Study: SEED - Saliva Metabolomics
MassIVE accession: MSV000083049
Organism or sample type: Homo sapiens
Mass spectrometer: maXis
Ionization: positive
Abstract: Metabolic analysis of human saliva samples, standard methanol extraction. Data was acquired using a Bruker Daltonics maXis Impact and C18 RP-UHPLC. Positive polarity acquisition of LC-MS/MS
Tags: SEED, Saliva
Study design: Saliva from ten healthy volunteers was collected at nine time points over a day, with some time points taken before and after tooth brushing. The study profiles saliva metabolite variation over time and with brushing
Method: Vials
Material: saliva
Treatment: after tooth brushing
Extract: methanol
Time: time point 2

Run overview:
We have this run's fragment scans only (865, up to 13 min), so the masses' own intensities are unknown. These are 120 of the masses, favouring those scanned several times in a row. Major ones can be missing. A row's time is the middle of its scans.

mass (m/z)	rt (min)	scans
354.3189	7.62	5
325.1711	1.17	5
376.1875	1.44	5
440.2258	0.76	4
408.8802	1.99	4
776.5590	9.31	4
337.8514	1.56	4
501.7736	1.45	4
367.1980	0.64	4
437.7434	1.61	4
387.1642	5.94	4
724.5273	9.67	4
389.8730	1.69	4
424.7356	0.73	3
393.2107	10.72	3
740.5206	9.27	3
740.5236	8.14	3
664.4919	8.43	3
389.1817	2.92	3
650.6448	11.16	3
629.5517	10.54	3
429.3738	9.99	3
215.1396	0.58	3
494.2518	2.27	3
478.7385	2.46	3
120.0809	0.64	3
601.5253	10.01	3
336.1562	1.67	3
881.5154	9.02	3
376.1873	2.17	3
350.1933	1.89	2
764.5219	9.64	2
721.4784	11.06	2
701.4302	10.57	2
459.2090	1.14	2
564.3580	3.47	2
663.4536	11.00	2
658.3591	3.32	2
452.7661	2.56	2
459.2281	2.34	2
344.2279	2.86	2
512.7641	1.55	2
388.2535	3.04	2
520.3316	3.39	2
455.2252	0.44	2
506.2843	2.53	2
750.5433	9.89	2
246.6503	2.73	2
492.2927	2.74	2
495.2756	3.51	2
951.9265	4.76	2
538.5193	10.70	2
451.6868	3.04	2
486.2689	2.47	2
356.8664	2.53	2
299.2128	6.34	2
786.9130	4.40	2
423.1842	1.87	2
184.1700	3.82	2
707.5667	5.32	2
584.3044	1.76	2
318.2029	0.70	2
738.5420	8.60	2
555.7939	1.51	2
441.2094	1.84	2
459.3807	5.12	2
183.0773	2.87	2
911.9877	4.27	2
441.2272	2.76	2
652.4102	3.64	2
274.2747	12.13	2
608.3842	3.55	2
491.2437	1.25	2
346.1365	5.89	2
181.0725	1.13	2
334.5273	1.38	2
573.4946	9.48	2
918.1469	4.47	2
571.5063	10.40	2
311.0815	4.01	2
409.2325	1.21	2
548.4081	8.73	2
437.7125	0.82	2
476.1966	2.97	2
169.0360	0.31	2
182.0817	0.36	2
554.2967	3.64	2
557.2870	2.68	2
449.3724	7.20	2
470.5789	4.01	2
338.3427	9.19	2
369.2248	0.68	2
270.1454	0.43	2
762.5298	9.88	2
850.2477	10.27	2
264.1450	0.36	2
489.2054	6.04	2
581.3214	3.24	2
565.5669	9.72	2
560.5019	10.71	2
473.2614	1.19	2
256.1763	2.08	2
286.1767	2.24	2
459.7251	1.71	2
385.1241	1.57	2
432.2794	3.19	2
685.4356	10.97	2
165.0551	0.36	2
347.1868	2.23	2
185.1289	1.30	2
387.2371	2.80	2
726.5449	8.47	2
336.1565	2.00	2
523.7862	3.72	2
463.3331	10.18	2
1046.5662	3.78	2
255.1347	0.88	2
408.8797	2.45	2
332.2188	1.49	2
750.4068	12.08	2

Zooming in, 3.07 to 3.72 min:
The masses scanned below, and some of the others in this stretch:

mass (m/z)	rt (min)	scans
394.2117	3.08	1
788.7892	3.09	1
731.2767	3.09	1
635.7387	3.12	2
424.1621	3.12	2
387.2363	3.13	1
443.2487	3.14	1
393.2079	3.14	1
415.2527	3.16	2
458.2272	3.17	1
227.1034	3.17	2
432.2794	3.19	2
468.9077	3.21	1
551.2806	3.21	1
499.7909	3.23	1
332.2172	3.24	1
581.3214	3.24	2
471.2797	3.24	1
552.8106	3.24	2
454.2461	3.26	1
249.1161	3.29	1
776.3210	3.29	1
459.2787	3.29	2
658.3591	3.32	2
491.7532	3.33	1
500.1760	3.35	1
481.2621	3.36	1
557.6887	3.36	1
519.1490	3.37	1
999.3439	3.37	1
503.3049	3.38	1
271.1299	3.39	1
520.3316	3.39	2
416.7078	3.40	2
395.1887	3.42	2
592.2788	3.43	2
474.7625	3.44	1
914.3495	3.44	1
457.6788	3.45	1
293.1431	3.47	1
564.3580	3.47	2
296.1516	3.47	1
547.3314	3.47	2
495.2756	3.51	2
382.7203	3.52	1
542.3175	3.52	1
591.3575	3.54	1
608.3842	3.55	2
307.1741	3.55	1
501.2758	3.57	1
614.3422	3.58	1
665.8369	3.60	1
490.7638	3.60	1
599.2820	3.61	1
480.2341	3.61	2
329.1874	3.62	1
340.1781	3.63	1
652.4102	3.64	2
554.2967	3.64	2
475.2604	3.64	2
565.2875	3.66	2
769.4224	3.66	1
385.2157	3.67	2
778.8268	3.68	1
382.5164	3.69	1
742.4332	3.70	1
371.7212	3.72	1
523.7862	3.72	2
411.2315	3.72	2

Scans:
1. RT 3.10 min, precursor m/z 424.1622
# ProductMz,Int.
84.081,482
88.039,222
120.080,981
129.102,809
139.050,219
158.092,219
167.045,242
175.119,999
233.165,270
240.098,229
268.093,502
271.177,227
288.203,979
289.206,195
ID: Fragments with one fitting formula: 139.050 C6H7N2O2+, 88.039 C3H6NO2+, 84.081 C5H10N+. Often a marker: 84.081 (lysine or pipecolate immonium); isomers are possible. No confident formula. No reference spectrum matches.

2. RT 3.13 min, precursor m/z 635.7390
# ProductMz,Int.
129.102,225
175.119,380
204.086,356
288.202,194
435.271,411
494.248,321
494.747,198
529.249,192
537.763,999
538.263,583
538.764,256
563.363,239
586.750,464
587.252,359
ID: Precursor loses H3PO4 to 537.763. No confident formula. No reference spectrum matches.

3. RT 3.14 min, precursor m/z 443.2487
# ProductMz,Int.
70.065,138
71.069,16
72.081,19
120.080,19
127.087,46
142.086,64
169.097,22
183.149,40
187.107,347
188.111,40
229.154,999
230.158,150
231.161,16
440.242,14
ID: Ion C20H35N4O7+, likely [M+H]+ of C20H34N4O7; structure open.
Ranked candidates for C20H34N4O7 [M+H]+: 0.07 CC(C)CC(NC(=O)C1CCCN1C(=O)C(NC(=O)C(N)CC(=O)O)C(C)C)C(=O)O (in silico) | 0.04 CCC(C)C(NC(=O)C1CCCN1C(=O)C(NC(=O)C(N)CC(=O)O)C(C)C)C(=O)O (in silico) | 0.89 not listed
Fragment ions: 229.154 = C11H21N2O3+ | 187.107 = C8H15N2O3+ | 183.149 = C10H19N2O+ | 142.086 = C7H12NO2+ | 127.087 = C6H11N2O+ | 70.065 = C4H8N+

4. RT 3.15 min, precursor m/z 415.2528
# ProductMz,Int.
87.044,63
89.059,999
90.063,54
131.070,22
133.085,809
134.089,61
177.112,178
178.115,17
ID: Level 3: C18H38O10 | [M+H]+ | Nonaethylene glycol or isomer | OCCOCCOCCOCCOCCOCCOCCOCCOCCO.
Fragment ions: 177.112 = C8H17O4+ | 133.085 = C6H13O3+ | 131.070 = C6H11O3+ | 89.059 = C4H9O2+ | 87.044 = C4H7O2+

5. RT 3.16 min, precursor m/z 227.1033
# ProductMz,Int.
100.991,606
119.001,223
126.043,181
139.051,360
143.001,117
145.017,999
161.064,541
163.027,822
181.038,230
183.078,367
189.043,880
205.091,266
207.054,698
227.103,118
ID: Formula candidates: C10H15N2O4+ 0.10. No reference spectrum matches.

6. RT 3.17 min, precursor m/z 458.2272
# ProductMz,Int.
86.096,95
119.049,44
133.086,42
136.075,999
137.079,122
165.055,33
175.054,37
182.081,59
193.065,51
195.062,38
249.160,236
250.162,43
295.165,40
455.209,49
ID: Ion C24H32N3O6+, likely [M+H]+ of C24H31N3O6; structure open.
Ranked candidates for C24H31N3O6 [M+H]+: 0.45 Tyr-Leu-Tyr, CC(C)CC(NC(=O)C(N)Cc1ccc(O)cc1)C(=O)NC(Cc1ccc(O)cc1)C(=O)O | 0.55 not listed
Fragment ions: 295.165 = C15H23N2O4+ | 249.160 = C14H21N2O2+ | 193.065 = C14H9O+ | 182.081 = C9H12NO3+ | 136.075 = C8H10NO+ | 119.049 = C8H7O+ | 86.096 = C5H12N+

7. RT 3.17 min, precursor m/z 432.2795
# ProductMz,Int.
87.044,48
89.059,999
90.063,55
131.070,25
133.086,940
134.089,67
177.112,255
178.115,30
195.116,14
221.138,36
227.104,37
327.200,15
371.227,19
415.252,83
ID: Elutes with scan 4, and the two masses fit one molecule, C18H38O10, as [M+H]+ there and [M+NH4]+ here. Likely Nonaethylene glycol, OCCOCCOCCOCCOCCOCCOCCOCCOCCO (C18H38O10, [M+NH4]+). Class: Organooxygen compounds.
Ranked candidates for C18H38O10 [M+NH4]+: 0.88 Nonaethylene glycol, OCCOCCOCCOCCOCCOCCOCCOCCOCCO | 0.12 not listed
Fragment ions: 415.252 = C18H39O10+ (loss of NH3) | 177.112 = C8H17O4+ from *CCOCCOCCOCCO | 133.086 = C6H13O3+ from *CCOCCOCCO | 89.059 = C4H9O2+ from *CCOCCO | 87.044 = C4H7O2+

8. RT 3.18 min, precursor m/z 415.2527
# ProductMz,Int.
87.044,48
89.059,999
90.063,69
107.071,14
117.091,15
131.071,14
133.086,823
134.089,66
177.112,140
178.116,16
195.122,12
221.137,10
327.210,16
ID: Comes out with scan 7, and together they fit one molecule, C18H38O10, as [M+NH4]+ there and [M+H]+ here. [M+H]+ of C18H38O10. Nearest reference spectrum Nonaethylene glycol, C(COCCOCCO)OCCOCCOCCOCCOCCOCCO; the fit is partial, so an isomer is as likely.
Fragment ions: 221.137 = C10H21O5+ | 195.122 = C8H19O5+ | 177.112 = C8H17O4+ | 133.086 = C6H13O3+ | 131.071 = C6H11O3+ | 107.071 = C4H11O3+ | 89.059 = C4H9O2+ | 87.044 = C4H7O2+

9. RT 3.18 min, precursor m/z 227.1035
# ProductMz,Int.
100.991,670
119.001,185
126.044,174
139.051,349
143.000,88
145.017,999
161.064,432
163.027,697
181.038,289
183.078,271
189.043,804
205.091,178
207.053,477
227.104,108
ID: Formula candidates: C10H15N2O4+ 0.09. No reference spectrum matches.

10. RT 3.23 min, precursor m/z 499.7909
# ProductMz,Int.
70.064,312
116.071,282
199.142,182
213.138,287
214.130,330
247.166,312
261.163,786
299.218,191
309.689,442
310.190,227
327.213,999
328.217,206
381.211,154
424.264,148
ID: Fragments with one fitting formula: 116.071 C5H10NO2+, 70.064 C4H8N+. Often a marker: 70.064 (proline immonium); isomers are possible. No confident formula. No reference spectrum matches.

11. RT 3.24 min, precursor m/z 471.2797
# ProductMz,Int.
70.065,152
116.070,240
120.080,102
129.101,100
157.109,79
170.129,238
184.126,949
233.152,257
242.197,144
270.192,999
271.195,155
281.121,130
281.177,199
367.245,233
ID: Fragments with one fitting formula: 116.070 C5H10NO2+, 70.065 C4H8N+. Often a marker: 70.065 (proline immonium); isomers are possible. No confident formula. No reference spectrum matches.

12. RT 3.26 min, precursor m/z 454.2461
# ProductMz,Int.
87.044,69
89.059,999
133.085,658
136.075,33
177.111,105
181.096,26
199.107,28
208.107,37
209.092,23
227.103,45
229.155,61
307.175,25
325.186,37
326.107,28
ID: Fragments with one fitting formula: 89.059 C4H9O2+, 87.044 C4H7O2+. Often a marker: 89.059 (polyethylene glycol unit); isomers are possible. No confident formula. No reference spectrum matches.

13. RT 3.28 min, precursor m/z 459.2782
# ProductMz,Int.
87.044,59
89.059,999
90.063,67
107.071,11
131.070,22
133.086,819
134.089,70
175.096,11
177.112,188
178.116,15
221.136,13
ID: Level 3: C20H42O11 | [M+H]+ | decaethylene glycol or isomer | OCCOCCOCCOCCOCCOCCOCCOCCOCCOCCO.
Fragment ions: 177.112 = C8H17O4+ | 175.096 = C8H15O4+ | 133.086 = C6H13O3+ | 131.070 = C6H11O3+ | 107.071 = C4H11O3+ | 89.059 = C4H9O2+ | 87.044 = C4H7O2+

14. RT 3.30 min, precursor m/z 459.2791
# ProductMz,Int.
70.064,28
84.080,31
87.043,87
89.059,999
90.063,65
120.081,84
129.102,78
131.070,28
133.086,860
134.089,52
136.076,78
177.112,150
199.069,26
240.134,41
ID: Best ion formula, uncertain: C20H43O11+. This ion alone may not settle the call.
Fragment ions: 177.112 = C8H17O4+ | 133.086 = C6H13O3+ | 89.059 = C4H9O2+ | 87.043 = C4H7O2+

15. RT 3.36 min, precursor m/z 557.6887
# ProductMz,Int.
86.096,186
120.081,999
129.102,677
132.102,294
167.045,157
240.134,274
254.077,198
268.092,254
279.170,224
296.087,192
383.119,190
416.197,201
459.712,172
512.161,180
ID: Precursor loses H3PO4 to 459.712. Fragments with one fitting formula: 120.081 C8H10N+, 86.096 C5H12N+. Often a marker: 120.081 (phenylalanine immonium), 86.096 (leucine or isoleucine immonium); isomers are possible. No confident formula. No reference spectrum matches.

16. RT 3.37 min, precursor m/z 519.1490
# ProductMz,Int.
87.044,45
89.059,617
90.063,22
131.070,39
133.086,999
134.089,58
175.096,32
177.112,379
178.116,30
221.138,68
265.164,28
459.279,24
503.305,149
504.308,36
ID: Ion C23H28NaO12+, likely [M+Na]+ of C23H28O12; structure open. Class: Tannins.
Ranked candidates for C23H28O12 [M+Na]+: 0.18 COc1cc(CO)ccc1OC1OC(COC(=O)c2cc(OC)c(O)c(OC)c2)C(O)C(O)C1O | 0.11 COc1cc(C(=O)OCC2OC(Oc3ccc(CCO)cc3O)C(O)C(O)C2O)cc(OC)c1O | 0.04 COc1cc(C(=O)OCC2OC(Oc3cc(CCO)ccc3O)C(O)C(O)C2O)cc(OC)c1O | 0.04 COc1cc(C(=O)OCC2OC(OCCc3ccc(O)c(O)c3)C(O)C(O)C2O)cc(OC)c1O | 0.63 not listed
Fragment ions: 221.138 = C10H21O5+ | 177.112 = C8H17O4+ | 133.086 = C6H13O3+ | 89.059 = C4H9O2+ | 87.044 = C4H7O2+

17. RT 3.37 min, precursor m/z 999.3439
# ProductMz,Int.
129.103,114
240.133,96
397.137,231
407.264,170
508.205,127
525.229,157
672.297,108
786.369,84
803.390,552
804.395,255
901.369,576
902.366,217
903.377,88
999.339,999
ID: Precursor loses H3PO4 to 901.369. Fragments with one fitting formula: 129.103 C6H13N2O+. No confident formula. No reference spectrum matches.

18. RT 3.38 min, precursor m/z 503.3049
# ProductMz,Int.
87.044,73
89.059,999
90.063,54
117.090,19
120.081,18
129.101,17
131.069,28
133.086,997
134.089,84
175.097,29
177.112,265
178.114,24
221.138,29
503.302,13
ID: undecaethylene glycol, C22H46O12, [M+H]+, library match (level 2). SMILES OCCOCCOCCOCCOCCOCCOCCOCCOCCOCCOCCO.
Fragment ions: 503.302 = C22H47O12+ precursor | 221.138 = C10H21O5+ from *CCOCCOCCOCCOCCO | 177.112 = C8H17O4+ from *CCOCCOCCOCCO | 175.097 = C8H15O4+ | 133.086 = C6H13O3+ from *CCOCCOCCO | 131.069 = C6H11O3+ | 117.090 = C6H13O2+ | 89.059 = C4H9O2+ from *CCOCCO | 87.044 = C4H7O2+

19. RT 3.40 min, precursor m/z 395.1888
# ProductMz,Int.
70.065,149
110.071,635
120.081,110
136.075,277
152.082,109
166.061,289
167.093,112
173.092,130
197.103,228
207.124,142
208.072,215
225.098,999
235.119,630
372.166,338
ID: Fragments with one fitting formula: 120.081 C8H10N+, 70.065 C4H8N+. No confident formula. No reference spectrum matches.

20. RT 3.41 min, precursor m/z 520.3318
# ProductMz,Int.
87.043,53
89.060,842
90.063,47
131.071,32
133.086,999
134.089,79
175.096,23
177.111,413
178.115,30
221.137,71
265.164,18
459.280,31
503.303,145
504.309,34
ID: Comes out with scan 18, and the two masses fit one molecule, C22H46O12, as [M+H]+ there and [M+NH4]+ here. undecaethylene glycol, C22H46O12, [M+NH4]+, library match (level 2). SMILES OCCOCCOCCOCCOCCOCCOCCOCCOCCOCCOCCO. Class: Organic oxygen compounds / Organooxygen compounds.
Fragment ions: 221.137 = C10H21O5+ from *CCOCCOCCOCCOCCO | 177.111 = C8H17O4+ from *CCOCCOCCOCCO | 175.096 = C8H15O4+ | 133.086 = C6H13O3+ from *CCOCCOCCO | 131.071 = C6H11O3+ | 89.060 = C4H9O2+ from *CCOCCO | 87.043 = C4H7O2+

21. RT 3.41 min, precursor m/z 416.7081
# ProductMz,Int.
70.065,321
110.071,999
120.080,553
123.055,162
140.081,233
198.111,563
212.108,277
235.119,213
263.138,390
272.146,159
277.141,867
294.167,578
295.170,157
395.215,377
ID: Fragments with one fitting formula: 120.080 C8H10N+, 70.065 C4H8N+. Often a marker: 120.080 (phenylalanine immonium), 70.065 (proline immonium); isomers are possible. No confident formula. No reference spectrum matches.

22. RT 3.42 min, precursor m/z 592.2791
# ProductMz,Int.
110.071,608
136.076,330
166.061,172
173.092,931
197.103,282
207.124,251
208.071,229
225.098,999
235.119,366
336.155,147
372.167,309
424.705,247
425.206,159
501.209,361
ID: No confident formula. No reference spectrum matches.

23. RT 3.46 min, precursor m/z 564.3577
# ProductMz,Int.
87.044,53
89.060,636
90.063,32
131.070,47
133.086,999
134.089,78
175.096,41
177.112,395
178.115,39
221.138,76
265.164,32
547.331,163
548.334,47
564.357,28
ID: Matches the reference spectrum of dodecaethylene glycol. Formula C24H50O13, ion [M+NH4]+, structure C(COCCOCCO)OCCOCCOCCOCCOCCOCCOCCOCCOCCO. Belongs to Organooxygen compounds.
Fragment ions: 564.357 = C24H54NO13+ precursor | 547.331 = C24H51O13+ (loss of NH3) | 265.164 = C12H25O6+ from *CCOCCOCCOCCOCCOCCO | 221.138 = C10H21O5+ from *CCOCCOCCOCCOCCO | 177.112 = C8H17O4+ from *CCOCCOCCOCCO | 175.096 = C8H15O4+ | 133.086 = C6H13O3+ from *CCOCCOCCO | 131.070 = C6H11O3+ | 89.060 = C4H9O2+ from *CCOCCO | 87.044 = C4H7O2+

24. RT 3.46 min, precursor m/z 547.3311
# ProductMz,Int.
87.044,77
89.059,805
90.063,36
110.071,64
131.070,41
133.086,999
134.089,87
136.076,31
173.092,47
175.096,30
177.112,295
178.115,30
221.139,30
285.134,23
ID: Elutes with scan 23, and together they fit one molecule, C24H50O13, as [M+NH4]+ there and [M+H]+ here. Likely dodecaethylene glycol, OCCOCCOCCOCCOCCOCCOCCOCCOCCOCCOCCOCCO (C24H50O13, [M+H]+). Class: Organooxygen compounds.
Ranked candidates for C24H50O13 [M+H]+: 0.82 dodecaethylene glycol, OCCOCCOCCOCCOCCOCCOCCOCCOCCOCCOCCOCCO | 0.18 not listed
Fragment ions: 177.112 = C8H17O4+ from *CCOCCOCCOCCO | 133.086 = C6H13O3+ from *CCOCCOCCO | 131.070 = C6H11O3+ | 89.059 = C4H9O2+ from *CCOCCO | 87.044 = C4H7O2+

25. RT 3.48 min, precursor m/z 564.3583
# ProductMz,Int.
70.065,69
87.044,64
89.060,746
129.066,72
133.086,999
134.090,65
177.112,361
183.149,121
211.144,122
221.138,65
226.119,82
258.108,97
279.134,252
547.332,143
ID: Composition C24H54NO13+; not identified further. Class: Organooxygen compounds.
Fragment ions: 547.332 = C24H51O13+ (loss of NH3) | 221.138 = C10H21O5+ | 177.112 = C8H17O4+ | 133.086 = C6H13O3+ | 89.060 = C4H9O2+ | 87.044 = C4H7O2+

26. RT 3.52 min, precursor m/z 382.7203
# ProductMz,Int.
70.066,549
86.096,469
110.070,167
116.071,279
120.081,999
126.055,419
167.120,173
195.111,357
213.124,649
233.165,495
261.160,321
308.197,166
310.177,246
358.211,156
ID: Fragments with one fitting formula: 120.081 C8H10N+, 116.071 C5H10NO2+, 86.096 C5H12N+, 70.066 C4H8N+. Often a marker: 120.081 (phenylalanine immonium), 86.096 (leucine or isoleucine immonium), 70.066 (proline immonium); isomers are possible. No confident formula. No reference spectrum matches.

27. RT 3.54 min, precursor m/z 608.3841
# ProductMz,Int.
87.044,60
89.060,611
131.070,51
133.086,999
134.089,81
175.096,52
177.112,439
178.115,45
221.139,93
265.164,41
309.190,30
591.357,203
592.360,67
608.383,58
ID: HO-PEG13-OH, C26H54O14, [M+NH4]+, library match (level 2). SMILES C(COCCOCCOCCOCCOCCO)OCCOCCOCCOCCOCCOCCOCCO.
Fragment ions: 608.383 = C26H58NO14+ precursor | 309.190 = C14H29O7+ from *CCOCCOCCOCCOCCOCCOCCO | 265.164 = C12H25O6+ from *CCOCCOCCOCCOCCOCCO | 221.139 = C10H21O5+ from *CCOCCOCCOCCOCCO | 177.112 = C8H17O4+ from *CCOCCOCCOCCO | 133.086 = C6H13O3+ from *CCOCCOCCO | 89.060 = C4H9O2+ from *CCOCCO | 87.044 = C4H7O2+

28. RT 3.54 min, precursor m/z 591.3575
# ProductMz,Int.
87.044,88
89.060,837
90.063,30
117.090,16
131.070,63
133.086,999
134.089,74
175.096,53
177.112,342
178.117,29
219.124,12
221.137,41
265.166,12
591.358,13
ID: Elutes with scan 27, and the two masses fit one molecule, C26H54O14, as [M+NH4]+ there and [M+H]+ here. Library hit: HO-PEG13-OH; C26H54O14; [M+H]+; OCCOCCOCCOCCOCCOCCOCCOCCOCCOCCOCCOCCOCCO.
Fragment ions: 591.358 = C26H55O14+ precursor | 265.166 = C12H25O6+ from *CCOCCOCCOCCOCCOCCO | 177.112 = C8H17O4+ from *CCOCCOCCOCCO | 175.096 = C8H15O4+ | 133.086 = C6H13O3+ from *CCOCCOCCO | 131.070 = C6H11O3+ | 117.090 = C6H13O2+ | 89.060 = C4H9O2+ from *CCOCCO | 87.044 = C4H7O2+

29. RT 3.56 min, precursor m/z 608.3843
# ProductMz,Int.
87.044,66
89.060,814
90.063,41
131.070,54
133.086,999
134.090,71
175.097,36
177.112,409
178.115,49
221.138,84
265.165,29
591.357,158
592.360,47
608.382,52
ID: HO-PEG13-OH, C26H54O14, [M+NH4]+, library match (level 2). SMILES OCCOCCOCCOCCOCCOCCOCCOCCOCCOCCOCCOCCOCCO.
Fragment ions: 608.382 = C26H58NO14+ precursor | 265.165 = C12H25O6+ from *CCOCCOCCOCCOCCOCCO | 221.138 = C10H21O5+ from *CCOCCOCCOCCOCCO | 177.112 = C8H17O4+ from *CCOCCOCCOCCO | 133.086 = C6H13O3+ from *CCOCCOCCO | 89.060 = C4H9O2+ from *CCOCCO | 87.044 = C4H7O2+

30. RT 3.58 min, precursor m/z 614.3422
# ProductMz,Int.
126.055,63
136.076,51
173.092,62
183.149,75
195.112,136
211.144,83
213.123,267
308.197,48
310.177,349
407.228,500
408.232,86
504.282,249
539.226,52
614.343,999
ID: No confident formula. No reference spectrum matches.

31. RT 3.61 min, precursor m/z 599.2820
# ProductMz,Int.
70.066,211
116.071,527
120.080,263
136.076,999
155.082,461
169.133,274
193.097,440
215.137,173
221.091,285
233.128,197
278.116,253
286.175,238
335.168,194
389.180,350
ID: Fragments with one fitting formula: 116.071 C5H10NO2+, 70.066 C4H8N+. Often a marker: 70.066 (proline immonium); isomers are possible. No confident formula. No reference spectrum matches.

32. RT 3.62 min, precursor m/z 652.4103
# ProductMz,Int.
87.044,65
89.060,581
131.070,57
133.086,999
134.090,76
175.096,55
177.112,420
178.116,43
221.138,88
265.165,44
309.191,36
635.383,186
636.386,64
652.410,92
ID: Tentative: HO-PEG14-OH (C28H58O15, [M+NH4]+), OCCOCCOCCOCCOCCOCCOCCOCCOCCOCCOCCOCCOCCOCCO, or a close isomer.
Fragment ions: 652.410 = C28H62NO15+ precursor | 221.138 = C10H21O5+ | 177.112 = C8H17O4+ | 175.096 = C8H15O4+ | 133.086 = C6H13O3+ | 131.070 = C6H11O3+ | 89.060 = C4H9O2+ | 87.044 = C4H7O2+

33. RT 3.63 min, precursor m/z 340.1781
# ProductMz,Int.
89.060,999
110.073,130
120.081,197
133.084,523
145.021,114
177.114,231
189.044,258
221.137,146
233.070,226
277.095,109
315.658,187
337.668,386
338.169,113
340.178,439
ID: Fragments with one fitting formula: 120.081 C8H10N+, 89.060 C4H9O2+. Often a marker: 120.081 (phenylalanine immonium), 89.060 (polyethylene glycol unit); isomers are possible. No confident formula. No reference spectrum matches.

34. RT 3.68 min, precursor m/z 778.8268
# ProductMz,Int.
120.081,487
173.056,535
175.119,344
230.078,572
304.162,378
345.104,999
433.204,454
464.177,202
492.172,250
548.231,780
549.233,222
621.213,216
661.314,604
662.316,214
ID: Fragments with one fitting formula: 120.081 C8H10N+. Often a marker: 120.081 (phenylalanine immonium); isomers are possible. No confident formula. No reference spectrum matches.

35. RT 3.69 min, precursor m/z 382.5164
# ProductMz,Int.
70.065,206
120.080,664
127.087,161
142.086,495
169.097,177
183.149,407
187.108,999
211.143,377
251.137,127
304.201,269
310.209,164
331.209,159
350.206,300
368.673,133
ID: Fragments with one fitting formula: 127.087 C6H11N2O+, 120.080 C8H10N+, 70.065 C4H8N+. Often a marker: 120.080 (phenylalanine immonium), 70.065 (proline immonium); isomers are possible. No confident formula. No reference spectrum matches.

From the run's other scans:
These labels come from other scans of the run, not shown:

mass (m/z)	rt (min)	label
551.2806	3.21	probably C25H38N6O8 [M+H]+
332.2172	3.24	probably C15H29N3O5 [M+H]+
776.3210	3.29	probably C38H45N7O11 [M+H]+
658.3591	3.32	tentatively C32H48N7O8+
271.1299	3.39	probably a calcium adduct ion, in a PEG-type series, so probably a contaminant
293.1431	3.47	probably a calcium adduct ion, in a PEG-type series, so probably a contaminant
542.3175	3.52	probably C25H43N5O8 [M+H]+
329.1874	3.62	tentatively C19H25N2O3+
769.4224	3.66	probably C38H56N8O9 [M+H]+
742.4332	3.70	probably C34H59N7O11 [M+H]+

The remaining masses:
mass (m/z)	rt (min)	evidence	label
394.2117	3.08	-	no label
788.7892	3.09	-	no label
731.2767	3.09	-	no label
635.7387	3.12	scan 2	no label
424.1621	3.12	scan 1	no label
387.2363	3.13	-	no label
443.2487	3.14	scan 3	probably C20H34N4O7 [M+H]+
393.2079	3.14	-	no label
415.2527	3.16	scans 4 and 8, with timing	probably [M+H]+ of the molecule that gives 432.2794 (likely Nonaethylene glycol), usually a lab contaminant
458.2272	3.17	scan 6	probably C24H31N3O6 [M+H]+
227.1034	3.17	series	likely an ethoxylated polymer, one of a series 44.026 Da apart in neutral mass
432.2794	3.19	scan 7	likely Nonaethylene glycol, C18H38O10 [M+NH4]+, usually a lab contaminant
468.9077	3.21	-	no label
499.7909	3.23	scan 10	no label
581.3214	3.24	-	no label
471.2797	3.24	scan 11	no label
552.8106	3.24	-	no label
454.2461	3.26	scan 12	no label
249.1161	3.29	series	likely an ethoxylated polymer, one of a series 44.026 Da apart in neutral mass
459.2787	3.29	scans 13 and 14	tentatively decaethylene glycol or an isomer, C20H42O11 [M+H]+, usually a lab contaminant
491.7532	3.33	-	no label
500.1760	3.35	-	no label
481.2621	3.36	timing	probably [M+Na]+ of the molecule that gives 459.2787 (tentatively decaethylene glycol or an isomer), usually a lab contaminant
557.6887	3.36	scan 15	no label
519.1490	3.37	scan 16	probably C23H28O12 [M+Na]+
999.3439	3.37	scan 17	no label
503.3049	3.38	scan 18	putatively undecaethylene glycol, C22H46O12 [M+H]+, usually a lab contaminant
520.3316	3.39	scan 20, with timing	probably [M+NH4]+ of the molecule that gives 503.3049 (putatively undecaethylene glycol), usually a lab contaminant
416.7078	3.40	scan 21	no label
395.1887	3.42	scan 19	no label
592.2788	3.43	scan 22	no label
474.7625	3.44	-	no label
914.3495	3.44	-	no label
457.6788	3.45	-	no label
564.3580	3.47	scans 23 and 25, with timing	probably [M+NH4]+ of the molecule that gives 547.3314 (likely dodecaethylene glycol), usually a lab contaminant
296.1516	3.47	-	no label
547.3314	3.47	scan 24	likely dodecaethylene glycol, C24H50O13 [M+H]+, usually a lab contaminant
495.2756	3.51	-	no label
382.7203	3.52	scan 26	no label
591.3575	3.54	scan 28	putatively HO-PEG13-OH, C26H54O14 [M+H]+, usually a lab contaminant
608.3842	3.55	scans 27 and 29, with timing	probably [M+NH4]+ of the molecule that gives 591.3575 (putatively HO-PEG13-OH), usually a lab contaminant
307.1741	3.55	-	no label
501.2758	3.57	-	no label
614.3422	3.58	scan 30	no label
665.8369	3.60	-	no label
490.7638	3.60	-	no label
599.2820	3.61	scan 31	no label
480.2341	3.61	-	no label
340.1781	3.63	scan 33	no label
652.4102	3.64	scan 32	tentatively HO-PEG14-OH or an isomer, C28H58O15 [M+NH4]+, usually a lab contaminant
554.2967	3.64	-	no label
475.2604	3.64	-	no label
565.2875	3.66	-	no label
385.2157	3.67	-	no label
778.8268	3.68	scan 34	no label
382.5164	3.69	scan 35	no label
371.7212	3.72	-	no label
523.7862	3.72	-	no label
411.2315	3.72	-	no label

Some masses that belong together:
- At 3.19 min, 2 masses probably come from one molecule, likely Nonaethylene glycol (C18H38O10), usually a lab contaminant: 432.2794 [M+NH4]+ and 415.2527 [M+H]+.
- At 3.29 min, 2 masses probably come from one molecule, tentatively decaethylene glycol or an isomer (C20H42O11), usually a lab contaminant: 459.2787 [M+H]+ and 481.2621 [M+Na]+.
- At 3.38 min, 2 masses probably come from one molecule, putatively undecaethylene glycol (C22H46O12), usually a lab contaminant: 503.3049 [M+H]+ and 520.3316 [M+NH4]+.
- At 3.47 min, 2 masses probably come from one molecule, likely dodecaethylene glycol (C24H50O13), usually a lab contaminant: 547.3314 [M+H]+ and 564.3580 [M+NH4]+.
- At 3.54 min, 2 masses probably come from one molecule, putatively HO-PEG13-OH (C26H54O14), usually a lab contaminant: 591.3575 [M+H]+ and 608.3842 [M+NH4]+.